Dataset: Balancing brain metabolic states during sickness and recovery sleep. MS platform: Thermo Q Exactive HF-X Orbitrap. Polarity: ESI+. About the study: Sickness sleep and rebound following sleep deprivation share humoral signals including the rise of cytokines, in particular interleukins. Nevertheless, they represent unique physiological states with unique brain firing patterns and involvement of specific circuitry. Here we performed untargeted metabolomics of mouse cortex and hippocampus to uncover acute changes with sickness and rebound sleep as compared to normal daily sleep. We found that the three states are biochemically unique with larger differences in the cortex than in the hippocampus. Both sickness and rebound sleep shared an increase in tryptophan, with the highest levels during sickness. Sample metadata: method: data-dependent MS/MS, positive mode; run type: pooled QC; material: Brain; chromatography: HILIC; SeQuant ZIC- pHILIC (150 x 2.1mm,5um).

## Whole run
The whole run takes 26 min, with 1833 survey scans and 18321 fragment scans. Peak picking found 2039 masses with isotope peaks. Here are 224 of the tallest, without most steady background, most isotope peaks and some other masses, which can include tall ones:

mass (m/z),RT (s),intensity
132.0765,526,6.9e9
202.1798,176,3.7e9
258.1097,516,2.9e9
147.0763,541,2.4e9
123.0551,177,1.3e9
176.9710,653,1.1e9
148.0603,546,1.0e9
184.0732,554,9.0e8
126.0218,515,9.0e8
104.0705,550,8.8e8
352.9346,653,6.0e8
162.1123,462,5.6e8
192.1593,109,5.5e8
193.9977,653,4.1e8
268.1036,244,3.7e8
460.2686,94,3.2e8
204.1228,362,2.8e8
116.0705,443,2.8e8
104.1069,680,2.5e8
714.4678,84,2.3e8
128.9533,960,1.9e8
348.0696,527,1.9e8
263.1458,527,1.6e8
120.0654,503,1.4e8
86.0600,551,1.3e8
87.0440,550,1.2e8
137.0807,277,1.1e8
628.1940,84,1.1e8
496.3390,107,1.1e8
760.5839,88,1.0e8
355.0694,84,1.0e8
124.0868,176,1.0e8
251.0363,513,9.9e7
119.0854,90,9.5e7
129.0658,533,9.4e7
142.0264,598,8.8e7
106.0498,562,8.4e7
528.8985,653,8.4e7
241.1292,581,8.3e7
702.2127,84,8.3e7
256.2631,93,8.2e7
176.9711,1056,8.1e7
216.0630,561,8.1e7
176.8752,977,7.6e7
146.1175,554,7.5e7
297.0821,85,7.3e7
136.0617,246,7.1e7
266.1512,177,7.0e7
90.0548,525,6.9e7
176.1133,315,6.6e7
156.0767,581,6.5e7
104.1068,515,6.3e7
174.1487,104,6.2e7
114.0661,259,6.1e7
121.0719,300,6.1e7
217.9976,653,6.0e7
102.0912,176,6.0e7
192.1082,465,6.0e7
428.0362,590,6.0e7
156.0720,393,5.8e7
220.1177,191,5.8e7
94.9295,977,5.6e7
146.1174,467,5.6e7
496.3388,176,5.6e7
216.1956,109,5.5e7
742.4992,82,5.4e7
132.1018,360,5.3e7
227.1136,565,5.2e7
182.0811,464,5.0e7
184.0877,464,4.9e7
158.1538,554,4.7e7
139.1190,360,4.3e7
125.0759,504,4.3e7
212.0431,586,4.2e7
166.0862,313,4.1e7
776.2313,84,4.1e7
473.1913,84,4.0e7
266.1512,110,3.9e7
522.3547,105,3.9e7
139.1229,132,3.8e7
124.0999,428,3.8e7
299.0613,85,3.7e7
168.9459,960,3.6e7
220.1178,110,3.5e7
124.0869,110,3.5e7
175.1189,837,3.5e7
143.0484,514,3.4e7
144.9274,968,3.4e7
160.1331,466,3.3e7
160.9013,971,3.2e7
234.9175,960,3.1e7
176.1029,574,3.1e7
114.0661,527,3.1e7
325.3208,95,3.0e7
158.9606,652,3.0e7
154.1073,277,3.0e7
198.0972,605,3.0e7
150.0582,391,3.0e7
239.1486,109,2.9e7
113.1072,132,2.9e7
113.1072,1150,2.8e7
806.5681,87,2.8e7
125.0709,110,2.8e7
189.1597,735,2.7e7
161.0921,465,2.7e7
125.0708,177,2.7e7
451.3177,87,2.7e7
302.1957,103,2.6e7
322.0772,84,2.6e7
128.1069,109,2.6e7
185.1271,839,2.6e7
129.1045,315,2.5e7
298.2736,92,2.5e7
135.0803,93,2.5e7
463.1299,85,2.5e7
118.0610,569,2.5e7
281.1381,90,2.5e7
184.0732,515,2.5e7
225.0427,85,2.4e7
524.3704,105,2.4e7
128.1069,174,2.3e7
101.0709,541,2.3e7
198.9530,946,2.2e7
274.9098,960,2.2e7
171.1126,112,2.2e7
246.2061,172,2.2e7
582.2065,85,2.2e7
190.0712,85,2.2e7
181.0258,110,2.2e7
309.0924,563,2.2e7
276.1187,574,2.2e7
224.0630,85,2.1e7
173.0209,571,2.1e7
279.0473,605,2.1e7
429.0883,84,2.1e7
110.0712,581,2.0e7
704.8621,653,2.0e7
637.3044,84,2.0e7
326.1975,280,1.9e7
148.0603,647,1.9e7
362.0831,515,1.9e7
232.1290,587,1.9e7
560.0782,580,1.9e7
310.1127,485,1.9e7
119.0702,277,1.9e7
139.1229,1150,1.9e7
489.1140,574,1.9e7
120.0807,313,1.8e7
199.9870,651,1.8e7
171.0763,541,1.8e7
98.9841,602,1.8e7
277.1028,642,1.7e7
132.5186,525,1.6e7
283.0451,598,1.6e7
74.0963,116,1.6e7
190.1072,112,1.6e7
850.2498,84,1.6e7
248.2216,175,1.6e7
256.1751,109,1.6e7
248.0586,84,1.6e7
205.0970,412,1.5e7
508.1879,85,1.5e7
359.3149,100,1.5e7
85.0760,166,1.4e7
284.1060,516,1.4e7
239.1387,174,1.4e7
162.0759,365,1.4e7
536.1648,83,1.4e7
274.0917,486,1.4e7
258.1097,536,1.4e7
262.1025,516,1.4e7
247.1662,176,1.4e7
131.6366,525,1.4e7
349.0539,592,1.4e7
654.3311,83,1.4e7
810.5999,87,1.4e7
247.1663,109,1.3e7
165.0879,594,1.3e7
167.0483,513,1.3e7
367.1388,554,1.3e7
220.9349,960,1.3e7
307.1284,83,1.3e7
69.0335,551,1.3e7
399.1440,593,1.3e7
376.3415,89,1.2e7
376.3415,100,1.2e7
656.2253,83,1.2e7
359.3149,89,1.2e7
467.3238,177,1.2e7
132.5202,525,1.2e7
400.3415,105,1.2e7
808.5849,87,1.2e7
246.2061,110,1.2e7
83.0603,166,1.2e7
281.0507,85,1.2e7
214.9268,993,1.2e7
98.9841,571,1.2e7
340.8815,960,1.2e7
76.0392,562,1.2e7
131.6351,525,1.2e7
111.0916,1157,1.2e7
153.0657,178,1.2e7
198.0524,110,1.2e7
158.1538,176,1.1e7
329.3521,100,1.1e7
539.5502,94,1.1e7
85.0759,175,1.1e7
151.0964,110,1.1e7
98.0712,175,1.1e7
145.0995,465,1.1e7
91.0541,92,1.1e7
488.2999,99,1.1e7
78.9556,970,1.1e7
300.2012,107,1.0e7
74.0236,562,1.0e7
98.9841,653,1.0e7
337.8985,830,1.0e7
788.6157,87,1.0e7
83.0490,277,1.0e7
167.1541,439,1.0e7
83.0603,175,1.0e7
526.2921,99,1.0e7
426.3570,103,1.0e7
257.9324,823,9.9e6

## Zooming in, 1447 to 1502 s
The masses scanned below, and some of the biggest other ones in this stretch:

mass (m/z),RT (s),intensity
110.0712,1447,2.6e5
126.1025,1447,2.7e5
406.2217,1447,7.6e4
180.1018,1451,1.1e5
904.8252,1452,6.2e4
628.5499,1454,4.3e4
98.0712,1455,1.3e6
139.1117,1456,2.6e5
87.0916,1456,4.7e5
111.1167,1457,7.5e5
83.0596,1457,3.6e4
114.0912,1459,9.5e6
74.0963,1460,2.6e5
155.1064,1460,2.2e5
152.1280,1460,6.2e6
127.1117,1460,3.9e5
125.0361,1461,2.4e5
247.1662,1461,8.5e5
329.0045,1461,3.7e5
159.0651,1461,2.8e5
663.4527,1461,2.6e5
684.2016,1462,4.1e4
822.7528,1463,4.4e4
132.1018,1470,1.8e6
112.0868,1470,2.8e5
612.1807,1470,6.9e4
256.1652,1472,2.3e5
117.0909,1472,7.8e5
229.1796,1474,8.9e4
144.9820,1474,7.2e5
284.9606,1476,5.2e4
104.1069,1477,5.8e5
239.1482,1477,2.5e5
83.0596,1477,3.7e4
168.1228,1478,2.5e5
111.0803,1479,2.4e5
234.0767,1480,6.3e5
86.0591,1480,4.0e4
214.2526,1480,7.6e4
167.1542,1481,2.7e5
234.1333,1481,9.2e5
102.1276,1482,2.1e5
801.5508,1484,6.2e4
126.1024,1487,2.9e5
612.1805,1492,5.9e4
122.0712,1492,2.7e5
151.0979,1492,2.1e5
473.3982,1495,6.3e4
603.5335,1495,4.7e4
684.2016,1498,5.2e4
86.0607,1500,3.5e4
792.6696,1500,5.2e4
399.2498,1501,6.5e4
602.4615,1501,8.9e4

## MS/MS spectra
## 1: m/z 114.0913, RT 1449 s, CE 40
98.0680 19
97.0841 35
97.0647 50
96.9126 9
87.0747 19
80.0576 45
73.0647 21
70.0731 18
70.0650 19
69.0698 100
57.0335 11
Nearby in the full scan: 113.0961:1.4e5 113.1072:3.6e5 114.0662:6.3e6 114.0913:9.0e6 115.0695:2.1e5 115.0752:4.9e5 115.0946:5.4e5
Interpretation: Likely formula C6H11NO ([M+H]+, ion C6H12NO+). Estimated probability 0.86.
Peak formulas, by exact mass: 57.0335: C3H5O+ (loss of C3H7N); 69.0698: C5H9+ (loss of CH3NO); 70.0650: C4H8N+ (loss of C2H4O); 73.0647: C4H9O+ (loss of C2H3N); 97.0647: C6H9O+ (loss of NH3)

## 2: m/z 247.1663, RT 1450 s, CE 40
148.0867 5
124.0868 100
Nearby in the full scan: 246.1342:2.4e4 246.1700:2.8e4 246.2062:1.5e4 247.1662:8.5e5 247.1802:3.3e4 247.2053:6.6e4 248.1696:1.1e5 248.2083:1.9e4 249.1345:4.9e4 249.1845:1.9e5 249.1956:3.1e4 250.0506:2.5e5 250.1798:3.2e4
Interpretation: Tentative composition C12H19N6+. Estimated probability 0.74.
Peak formulas, by exact mass: 124.0868: C6H10N3+ (loss of C6H9N3); 148.0867: C8H10N3+ (loss of C4H9N3)

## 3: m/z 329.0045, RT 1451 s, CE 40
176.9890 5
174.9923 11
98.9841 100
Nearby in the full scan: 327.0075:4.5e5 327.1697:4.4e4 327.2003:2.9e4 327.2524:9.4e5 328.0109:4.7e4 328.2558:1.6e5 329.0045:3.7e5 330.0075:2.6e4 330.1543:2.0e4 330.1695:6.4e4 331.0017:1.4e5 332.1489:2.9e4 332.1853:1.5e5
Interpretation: Tentative formulas, best first: C6H11N4O8P2+, score 0.86. If right, neutral C6H10N4O8P2, [M+H]+.

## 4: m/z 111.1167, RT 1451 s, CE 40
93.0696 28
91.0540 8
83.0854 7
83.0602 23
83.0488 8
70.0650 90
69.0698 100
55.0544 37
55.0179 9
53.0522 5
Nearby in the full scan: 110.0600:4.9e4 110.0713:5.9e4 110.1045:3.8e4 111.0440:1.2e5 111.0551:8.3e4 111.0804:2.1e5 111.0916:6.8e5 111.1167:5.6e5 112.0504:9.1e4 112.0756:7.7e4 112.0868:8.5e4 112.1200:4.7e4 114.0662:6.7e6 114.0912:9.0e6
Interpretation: Neutral losses: C3H6 to 69.0698, C4H8 to 55.0544. By mass alone: 83.0854 C6H11+, 69.0698 C5H9+, 55.0544 C4H7+. The spectrum may be mixed.

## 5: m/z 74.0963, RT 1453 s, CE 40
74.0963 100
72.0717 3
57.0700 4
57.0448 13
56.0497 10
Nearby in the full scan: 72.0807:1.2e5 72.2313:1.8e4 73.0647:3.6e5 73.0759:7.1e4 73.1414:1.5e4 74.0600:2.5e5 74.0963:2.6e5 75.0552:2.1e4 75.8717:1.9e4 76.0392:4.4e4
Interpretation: The ion is C4H12N+.

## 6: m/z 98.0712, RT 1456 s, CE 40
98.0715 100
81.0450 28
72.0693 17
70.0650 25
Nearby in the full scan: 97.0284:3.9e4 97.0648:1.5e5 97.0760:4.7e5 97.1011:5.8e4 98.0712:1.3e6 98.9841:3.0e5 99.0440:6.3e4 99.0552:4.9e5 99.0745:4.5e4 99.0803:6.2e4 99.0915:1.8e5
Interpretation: Likely formula C4H7N3 ([M+H]+, ion C4H8N3+).

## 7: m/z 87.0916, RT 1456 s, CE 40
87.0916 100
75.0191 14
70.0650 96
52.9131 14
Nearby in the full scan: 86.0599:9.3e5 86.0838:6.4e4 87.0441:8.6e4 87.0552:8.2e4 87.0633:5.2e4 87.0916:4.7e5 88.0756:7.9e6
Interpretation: Likely formula C4H10N2 ([M+H]+, ion C4H11N2+). Estimated probability 0.78.
Peak formulas, by exact mass: 70.0650: C4H8N+ (loss of NH3); 87.0916: precursor
Chance of each structure for C4H10N2 [M+H]+: 2-methylcyclopropane-1,1-diamine, CC1CC1(N)N: 0.07; but-3-ene-2,2-diamine, C=CC(C)(N)N: 0.04; but-3-ene-1,1-diamine, C=CCC(N)N: 0.04; not listed: 0.85

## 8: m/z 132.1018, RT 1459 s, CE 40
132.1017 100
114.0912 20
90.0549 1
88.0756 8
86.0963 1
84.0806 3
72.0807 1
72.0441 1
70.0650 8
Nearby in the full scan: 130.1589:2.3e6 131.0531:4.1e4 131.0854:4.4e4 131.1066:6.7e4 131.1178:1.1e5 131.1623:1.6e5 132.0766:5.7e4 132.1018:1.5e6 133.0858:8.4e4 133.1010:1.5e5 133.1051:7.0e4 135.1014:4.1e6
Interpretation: C6H13NO2, [M+H]+: 4-(2-Hydroxyethyl)morpholine or an isomer (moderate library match). OCCN1CCOCC1.
Peak formulas, by exact mass: 70.0650: C4H8N+ (loss of C2H6O2); 84.0806: C5H10N+ (loss of CH4O2); 86.0963: C5H12N+ (loss of CH2O2); 88.0756: C4H10NO+ (loss of C2H4O); 114.0912: C6H12NO+ (loss of H2O); 132.1017: precursor

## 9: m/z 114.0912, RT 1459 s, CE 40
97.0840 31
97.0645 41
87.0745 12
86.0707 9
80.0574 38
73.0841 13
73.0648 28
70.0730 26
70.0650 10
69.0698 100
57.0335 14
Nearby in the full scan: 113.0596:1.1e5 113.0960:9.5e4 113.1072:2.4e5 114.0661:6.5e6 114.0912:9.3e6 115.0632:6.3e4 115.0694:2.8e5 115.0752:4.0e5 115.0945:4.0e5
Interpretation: The ion is C6H12NO+. Estimated probability 1.00.
Peak formulas, by exact mass: 57.0335: C3H5O+ (loss of C3H7N); 69.0698: C5H9+ (loss of CH3NO); 70.0650: C4H8N+ (loss of C2H4O); 73.0648: C4H9O+ (loss of C2H3N); 97.0645: C6H9O+ (loss of NH3)

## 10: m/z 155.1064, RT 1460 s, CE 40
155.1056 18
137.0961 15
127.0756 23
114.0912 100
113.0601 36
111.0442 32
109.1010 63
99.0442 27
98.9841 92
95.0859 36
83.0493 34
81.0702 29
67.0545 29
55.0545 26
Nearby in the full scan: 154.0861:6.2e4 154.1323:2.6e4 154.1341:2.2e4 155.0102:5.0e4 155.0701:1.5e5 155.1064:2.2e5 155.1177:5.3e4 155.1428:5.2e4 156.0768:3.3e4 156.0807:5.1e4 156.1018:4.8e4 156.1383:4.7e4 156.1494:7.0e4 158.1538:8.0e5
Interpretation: Likely formula C9H14O2 ([M+H]+, ion C9H15O2+). Estimated probability 0.88. The spectrum may be mixed.
Peak formulas, by exact mass: 55.0545: C4H7+ (loss of C5H8O2); 67.0545: C5H7+ (loss of C4H8O2); 81.0702: C6H9+ (loss of C3H6O2); 83.0493: C5H7O+ (loss of C4H8O); 95.0859: C7H11+ (loss of C2H4O2); 99.0442: C5H7O2+ (loss of C4H8); 109.1010: C8H13+ (loss of CH2O2); 111.0442: C6H7O2+ (loss of C3H8); 113.0601: C6H9O2+ (loss of C3H6); 127.0756: C7H11O2+ (loss of C2H4); 137.0961: C9H13O+ (loss of H2O); 155.1056: precursor

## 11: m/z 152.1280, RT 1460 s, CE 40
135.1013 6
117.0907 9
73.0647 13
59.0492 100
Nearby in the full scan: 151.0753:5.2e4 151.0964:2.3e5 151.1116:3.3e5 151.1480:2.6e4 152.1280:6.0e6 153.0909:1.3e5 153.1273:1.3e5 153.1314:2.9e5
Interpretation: Likely formula C6H14O3 ([M+NH4]+, ion C6H18NO3+). Estimated probability 0.98.
Peak formulas, by exact mass: 59.0492: C3H7O+; 73.0647: C4H9O+; 117.0907: C6H13O2+ (loss of H2O + NH3); 135.1013: C6H15O3+ (loss of NH3)

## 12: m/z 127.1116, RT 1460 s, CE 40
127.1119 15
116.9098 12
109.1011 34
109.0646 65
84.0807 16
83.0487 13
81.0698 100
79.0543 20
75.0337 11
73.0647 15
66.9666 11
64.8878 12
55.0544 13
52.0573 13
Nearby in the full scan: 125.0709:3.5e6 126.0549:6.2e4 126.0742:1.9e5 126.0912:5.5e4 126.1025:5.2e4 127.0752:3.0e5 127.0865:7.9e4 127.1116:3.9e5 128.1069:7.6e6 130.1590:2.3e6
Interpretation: Neutral losses: H2O to 109.1011, C2H6O to 81.0698. By mass alone: 109.1011 C8H13+, 84.0807 C5H10N+, 83.0487 C5H7O+, 81.0698 C6H9+, 73.0647 C4H9O+, 55.0544 C4H7+. Possible markers: 84.0807 (lysine or pipecolate immonium). The spectrum may be mixed.

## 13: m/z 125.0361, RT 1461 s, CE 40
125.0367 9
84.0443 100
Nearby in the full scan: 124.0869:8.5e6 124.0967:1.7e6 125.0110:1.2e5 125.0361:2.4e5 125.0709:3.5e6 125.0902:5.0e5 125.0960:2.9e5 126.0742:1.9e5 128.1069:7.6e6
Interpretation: Tentative composition C3H10O3P+. The spectrum may be mixed.

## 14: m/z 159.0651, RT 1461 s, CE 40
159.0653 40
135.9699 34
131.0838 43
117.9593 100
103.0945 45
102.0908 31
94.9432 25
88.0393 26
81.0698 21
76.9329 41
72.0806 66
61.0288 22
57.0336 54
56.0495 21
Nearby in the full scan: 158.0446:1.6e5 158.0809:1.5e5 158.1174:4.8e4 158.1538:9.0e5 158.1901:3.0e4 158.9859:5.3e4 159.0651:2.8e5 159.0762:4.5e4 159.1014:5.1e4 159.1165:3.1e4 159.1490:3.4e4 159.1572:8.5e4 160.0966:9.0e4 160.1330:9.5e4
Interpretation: Tentative composition C7H11O4+. Much of the strong signal is not assigned to this ion. The spectrum may be mixed.

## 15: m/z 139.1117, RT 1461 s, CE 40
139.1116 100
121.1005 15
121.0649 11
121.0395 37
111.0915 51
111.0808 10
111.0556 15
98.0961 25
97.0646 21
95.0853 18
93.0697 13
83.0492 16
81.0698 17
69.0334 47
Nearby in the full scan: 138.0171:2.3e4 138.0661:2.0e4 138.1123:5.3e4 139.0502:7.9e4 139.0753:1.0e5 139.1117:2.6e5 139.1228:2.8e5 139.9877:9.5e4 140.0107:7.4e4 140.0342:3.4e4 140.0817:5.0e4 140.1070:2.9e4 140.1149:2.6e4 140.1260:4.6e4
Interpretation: The ion is C9H15O+. Estimated probability 1.00. The spectrum may be mixed.
Peak formulas, by exact mass: 69.0334: C4H5O+ (loss of C5H10); 81.0698: C6H9+ (loss of C3H6O); 83.0492: C5H7O+ (loss of C4H8); 93.0697: C7H9+ (loss of C2H6O); 95.0853: C7H11+ (loss of C2H4O); 97.0646: C6H9O+ (loss of C3H6); 111.0808: C7H11O+ (loss of C2H4); 121.1005: C9H13+ (loss of H2O); 139.1116: precursor
Chance of each structure for C9H14O [M+H]+: Isophorone, CC1=CC(=O)CC(C)(C)C1: 0.38; 3,4,5-trimethylcyclohex-2-en-1-one, CC1=CC(=O)CC(C)C1C: 0.08; 3,6-dimethylcyclohept-2-en-1-one, CC1=CC(=O)CC(C)CC1: 0.04; 5-ethyl-3-methylcyclohex-2-en-1-one, CCC1CC(=O)C=C(C)C1: 0.04; not listed: 0.46

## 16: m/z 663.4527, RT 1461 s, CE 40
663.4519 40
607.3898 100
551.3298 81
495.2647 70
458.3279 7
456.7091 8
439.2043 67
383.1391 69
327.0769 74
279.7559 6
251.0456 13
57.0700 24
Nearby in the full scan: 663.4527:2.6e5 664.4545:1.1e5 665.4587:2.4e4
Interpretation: Neutral losses: C4H8 to 607.3898. By mass alone: 57.0700 C4H9+.

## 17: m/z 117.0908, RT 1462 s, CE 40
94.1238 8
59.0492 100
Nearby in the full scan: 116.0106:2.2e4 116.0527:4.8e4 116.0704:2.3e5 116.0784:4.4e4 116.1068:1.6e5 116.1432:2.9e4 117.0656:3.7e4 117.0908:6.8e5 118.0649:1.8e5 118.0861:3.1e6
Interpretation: The ion is C6H13O2+. A better scan would help confirm this. Estimated probability 0.98.
Peak formulas, by exact mass: 59.0492: C3H7O+ (loss of C3H6O)

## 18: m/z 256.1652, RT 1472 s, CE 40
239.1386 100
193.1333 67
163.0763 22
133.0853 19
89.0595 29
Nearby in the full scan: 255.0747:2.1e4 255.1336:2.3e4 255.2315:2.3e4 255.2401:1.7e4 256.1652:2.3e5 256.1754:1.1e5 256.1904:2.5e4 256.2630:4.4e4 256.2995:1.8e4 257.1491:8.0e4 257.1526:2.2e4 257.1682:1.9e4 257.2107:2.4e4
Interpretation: Likely formula C12H18N2O3 ([M+NH4]+, ion C12H22N3O3+). Estimated probability 0.87.
Peak formulas, by exact mass: 193.1333: C11H17N2O+ (loss of CH5NO2); 239.1386: C12H19N2O3+ (loss of NH3)

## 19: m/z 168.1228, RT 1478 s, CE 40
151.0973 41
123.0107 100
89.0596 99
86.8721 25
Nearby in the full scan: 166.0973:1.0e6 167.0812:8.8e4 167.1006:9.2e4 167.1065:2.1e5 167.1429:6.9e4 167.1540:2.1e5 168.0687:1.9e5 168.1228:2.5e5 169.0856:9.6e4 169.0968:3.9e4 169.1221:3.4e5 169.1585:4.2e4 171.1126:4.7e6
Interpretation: The ion is C6H18NO4+. A better scan would help confirm this. Estimated probability 0.97. The spectrum may be mixed.
Peak formulas, by exact mass: 89.0596: C4H9O2+; 151.0973: C6H15O4+ (loss of NH3)

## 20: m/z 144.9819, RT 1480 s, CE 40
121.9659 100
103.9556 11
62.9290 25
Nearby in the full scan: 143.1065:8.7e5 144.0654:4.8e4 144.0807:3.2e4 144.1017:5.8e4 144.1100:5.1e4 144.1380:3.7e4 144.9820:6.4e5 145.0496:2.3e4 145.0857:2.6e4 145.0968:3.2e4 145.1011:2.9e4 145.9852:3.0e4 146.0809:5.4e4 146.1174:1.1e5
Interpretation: Reads as inorganic or metal-containing ion. Estimated probability 0.80.

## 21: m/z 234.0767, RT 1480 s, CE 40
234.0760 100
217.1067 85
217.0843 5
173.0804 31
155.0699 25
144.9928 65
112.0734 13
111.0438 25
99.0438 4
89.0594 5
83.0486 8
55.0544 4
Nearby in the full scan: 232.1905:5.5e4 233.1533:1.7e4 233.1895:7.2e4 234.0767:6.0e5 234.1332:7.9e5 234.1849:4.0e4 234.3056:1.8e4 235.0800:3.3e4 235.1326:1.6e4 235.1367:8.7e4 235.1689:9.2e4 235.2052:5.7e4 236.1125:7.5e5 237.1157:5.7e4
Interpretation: Likely formula C7H17NO4S ([M+Na]+, ion C7H17NNaO4S+). The spectrum may be mixed.

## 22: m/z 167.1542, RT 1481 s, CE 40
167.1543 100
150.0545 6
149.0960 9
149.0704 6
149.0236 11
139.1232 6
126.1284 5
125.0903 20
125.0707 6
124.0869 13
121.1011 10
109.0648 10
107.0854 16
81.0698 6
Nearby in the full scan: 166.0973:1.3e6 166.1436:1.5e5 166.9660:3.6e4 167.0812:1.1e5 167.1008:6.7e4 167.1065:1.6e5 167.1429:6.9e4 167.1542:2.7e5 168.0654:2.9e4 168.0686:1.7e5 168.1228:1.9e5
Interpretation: Tentative composition C10H19N2+. The call may need more than this one scan. The spectrum may be mixed.

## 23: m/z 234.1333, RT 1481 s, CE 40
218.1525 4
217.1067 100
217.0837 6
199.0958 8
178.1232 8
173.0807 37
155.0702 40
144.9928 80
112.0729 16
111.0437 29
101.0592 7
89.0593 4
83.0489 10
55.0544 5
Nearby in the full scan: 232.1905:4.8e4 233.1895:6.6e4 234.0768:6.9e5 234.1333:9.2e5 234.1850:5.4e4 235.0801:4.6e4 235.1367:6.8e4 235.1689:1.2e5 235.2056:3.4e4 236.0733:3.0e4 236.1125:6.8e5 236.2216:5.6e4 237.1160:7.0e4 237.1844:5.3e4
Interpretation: Likely Lactone G (AA-DEG), O=C1CCCCC(=O)OCCOCCO1 or a close isomer (C10H16O5, [M+NH4]+). Estimated probability 0.76.
Peak formulas, by exact mass: 55.0544: C4H7+ (loss of C6H13NO5); 83.0489: C5H7O+ (loss of C5H13NO4); 89.0593: C4H9O2+ (loss of C6H11NO3); 101.0592: C5H9O2+ (loss of C5H11NO3); 111.0437: C6H7O2+; 155.0702: C8H11O3+; 173.0807: C8H13O4+ (loss of C2H7NO); 199.0958: C10H15O4+ (loss of H2O + NH3); 217.1067: C10H17O5+ (loss of NH3)
Chance of each structure for C10H16O5 [M+NH4]+: Lactone G (AA-DEG), O=C1CCCCC(=O)OCCOCCO1: 0.39; 9,10-dimethyl-1,4,7-trioxacycloundecane-8,11-dione, CC1C(=O)OCCOCCOC(=O)C1C: 0.03; not listed: 0.58

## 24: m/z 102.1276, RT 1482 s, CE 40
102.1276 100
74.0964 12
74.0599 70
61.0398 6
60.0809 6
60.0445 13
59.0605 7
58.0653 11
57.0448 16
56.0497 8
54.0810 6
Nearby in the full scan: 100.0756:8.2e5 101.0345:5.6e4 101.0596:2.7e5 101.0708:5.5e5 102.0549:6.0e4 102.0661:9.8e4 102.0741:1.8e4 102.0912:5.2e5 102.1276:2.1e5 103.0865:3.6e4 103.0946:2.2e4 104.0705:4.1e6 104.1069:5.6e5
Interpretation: The ion is C6H16N+. May be an in-source fragment. The spectrum may be mixed.

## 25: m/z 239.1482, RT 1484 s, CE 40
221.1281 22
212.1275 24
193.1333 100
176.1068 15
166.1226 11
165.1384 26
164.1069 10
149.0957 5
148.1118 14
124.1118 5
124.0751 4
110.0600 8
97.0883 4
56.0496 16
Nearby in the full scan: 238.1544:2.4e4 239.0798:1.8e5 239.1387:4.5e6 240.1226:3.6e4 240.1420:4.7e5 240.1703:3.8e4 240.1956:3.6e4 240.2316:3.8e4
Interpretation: By mass alone: 166.1226 C10H16NO+, 165.1384 C10H17N2+, 164.1069 C10H14NO+, 124.1118 C8H14N+, 56.0496 C3H6N+. The spectrum may be mixed.

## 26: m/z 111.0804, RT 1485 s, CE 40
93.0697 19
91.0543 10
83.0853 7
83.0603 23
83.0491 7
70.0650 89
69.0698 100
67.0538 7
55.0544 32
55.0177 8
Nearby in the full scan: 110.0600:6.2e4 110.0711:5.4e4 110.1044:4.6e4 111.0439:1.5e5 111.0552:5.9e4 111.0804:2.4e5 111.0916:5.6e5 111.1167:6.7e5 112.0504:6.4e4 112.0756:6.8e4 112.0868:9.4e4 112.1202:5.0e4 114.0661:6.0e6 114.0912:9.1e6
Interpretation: Neutral losses: C2H2O to 69.0698. By mass alone: 93.0697 C7H9+, 83.0853 C6H11+, 83.0603 C4H7N2+, 83.0491 C5H7O+, 70.0650 C4H8N+, 69.0698 C5H9+, 67.0538 C5H7+, 55.0544 C4H7+, 55.0177 C3H3O+. Possible markers: 70.0650 (proline immonium). The spectrum may be mixed.

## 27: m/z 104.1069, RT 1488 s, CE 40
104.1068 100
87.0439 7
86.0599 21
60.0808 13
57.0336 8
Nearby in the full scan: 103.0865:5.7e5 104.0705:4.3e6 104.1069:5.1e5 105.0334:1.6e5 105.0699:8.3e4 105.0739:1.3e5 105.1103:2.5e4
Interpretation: The ion is C5H14NO+. The spectrum may be mixed.

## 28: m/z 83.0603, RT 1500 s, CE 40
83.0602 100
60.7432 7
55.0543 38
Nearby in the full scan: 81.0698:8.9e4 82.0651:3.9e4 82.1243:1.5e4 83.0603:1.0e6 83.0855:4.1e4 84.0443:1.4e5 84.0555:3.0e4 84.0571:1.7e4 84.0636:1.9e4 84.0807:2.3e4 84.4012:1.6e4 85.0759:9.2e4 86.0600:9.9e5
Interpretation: The ion is C4H7N2+. A better scan would help confirm this.

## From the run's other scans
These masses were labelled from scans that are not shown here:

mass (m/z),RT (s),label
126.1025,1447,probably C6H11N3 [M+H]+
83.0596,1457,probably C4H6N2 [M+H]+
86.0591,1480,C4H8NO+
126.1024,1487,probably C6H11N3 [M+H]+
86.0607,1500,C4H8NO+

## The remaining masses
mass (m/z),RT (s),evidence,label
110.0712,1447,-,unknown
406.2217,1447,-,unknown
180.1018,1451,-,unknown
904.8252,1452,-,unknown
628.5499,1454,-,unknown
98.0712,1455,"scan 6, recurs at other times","probably C4H7N3 [M+H]+ (perhaps background, or a peak's tail)"
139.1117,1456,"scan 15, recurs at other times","C9H15O+ (the spectrum may be mixed) (perhaps background, or a peak's tail)"
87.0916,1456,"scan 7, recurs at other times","probably C4H10N2 [M+H]+ (perhaps background, or a peak's tail)"
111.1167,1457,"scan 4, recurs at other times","unknown (perhaps background, or a peak's tail)"
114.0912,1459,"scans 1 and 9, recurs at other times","probably C6H11NO [M+H]+ (perhaps background, or a peak's tail)"
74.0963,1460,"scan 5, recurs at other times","probably C4H12N+ (perhaps background, or a peak's tail)"
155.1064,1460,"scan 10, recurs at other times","probably C9H14O2 [M+H]+ (the spectrum may be mixed) (perhaps background, or a peak's tail)"
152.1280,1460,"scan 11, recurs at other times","probably C6H14O3 [M+NH4]+ (perhaps background, or a peak's tail)"
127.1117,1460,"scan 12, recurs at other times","unknown (perhaps background, or a peak's tail)"
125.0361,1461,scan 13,tentatively C3H10O3P+ (the spectrum may be mixed)
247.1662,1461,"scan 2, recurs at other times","tentatively C12H19N6+ (perhaps background, or a peak's tail)"
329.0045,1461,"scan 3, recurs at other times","unknown (perhaps background, or a peak's tail)"
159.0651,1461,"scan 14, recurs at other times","tentatively C7H11O4+ (the spectrum may be mixed) (perhaps background, or a peak's tail)"
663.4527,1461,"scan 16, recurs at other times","unknown (perhaps background, or a peak's tail)"
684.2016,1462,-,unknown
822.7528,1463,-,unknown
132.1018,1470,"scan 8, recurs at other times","tentatively 4-(2-Hydroxyethyl)morpholine or an isomer, C6H13NO2 [M+H]+, usually a lab contaminant (perhaps background, or a peak's tail)"
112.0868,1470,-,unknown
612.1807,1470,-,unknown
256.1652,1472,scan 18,probably C12H18N2O3 [M+NH4]+
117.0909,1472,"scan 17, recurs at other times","probably C6H13O2+ (perhaps background, or a peak's tail)"
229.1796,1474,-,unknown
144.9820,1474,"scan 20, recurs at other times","probably an inorganic or metal-containing ion (perhaps background, or a peak's tail)"
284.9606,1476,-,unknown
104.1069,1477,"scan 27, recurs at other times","probably C5H14NO+ (the spectrum may be mixed) (perhaps background, or a peak's tail)"
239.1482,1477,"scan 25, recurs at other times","unknown (perhaps background, or a peak's tail)"
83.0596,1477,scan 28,probably C4H7N2+
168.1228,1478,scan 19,probably C6H18NO4+ (the spectrum may be mixed)
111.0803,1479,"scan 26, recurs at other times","unknown (perhaps background, or a peak's tail)"
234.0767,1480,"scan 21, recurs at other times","probably C7H17NO4S [M+Na]+ (the spectrum may be mixed) (perhaps background, or a peak's tail)"
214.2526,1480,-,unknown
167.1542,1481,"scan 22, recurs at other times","tentatively C10H19N2+ (the spectrum may be mixed) (perhaps background, or a peak's tail)"
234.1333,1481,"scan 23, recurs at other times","likely Lactone G (AA-DEG) or an isomer, C10H16O5 [M+NH4]+, usually a lab contaminant (perhaps background, or a peak's tail)"
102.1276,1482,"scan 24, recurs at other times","probably C6H16N+ (the spectrum may be mixed) (perhaps background, or a peak's tail)"
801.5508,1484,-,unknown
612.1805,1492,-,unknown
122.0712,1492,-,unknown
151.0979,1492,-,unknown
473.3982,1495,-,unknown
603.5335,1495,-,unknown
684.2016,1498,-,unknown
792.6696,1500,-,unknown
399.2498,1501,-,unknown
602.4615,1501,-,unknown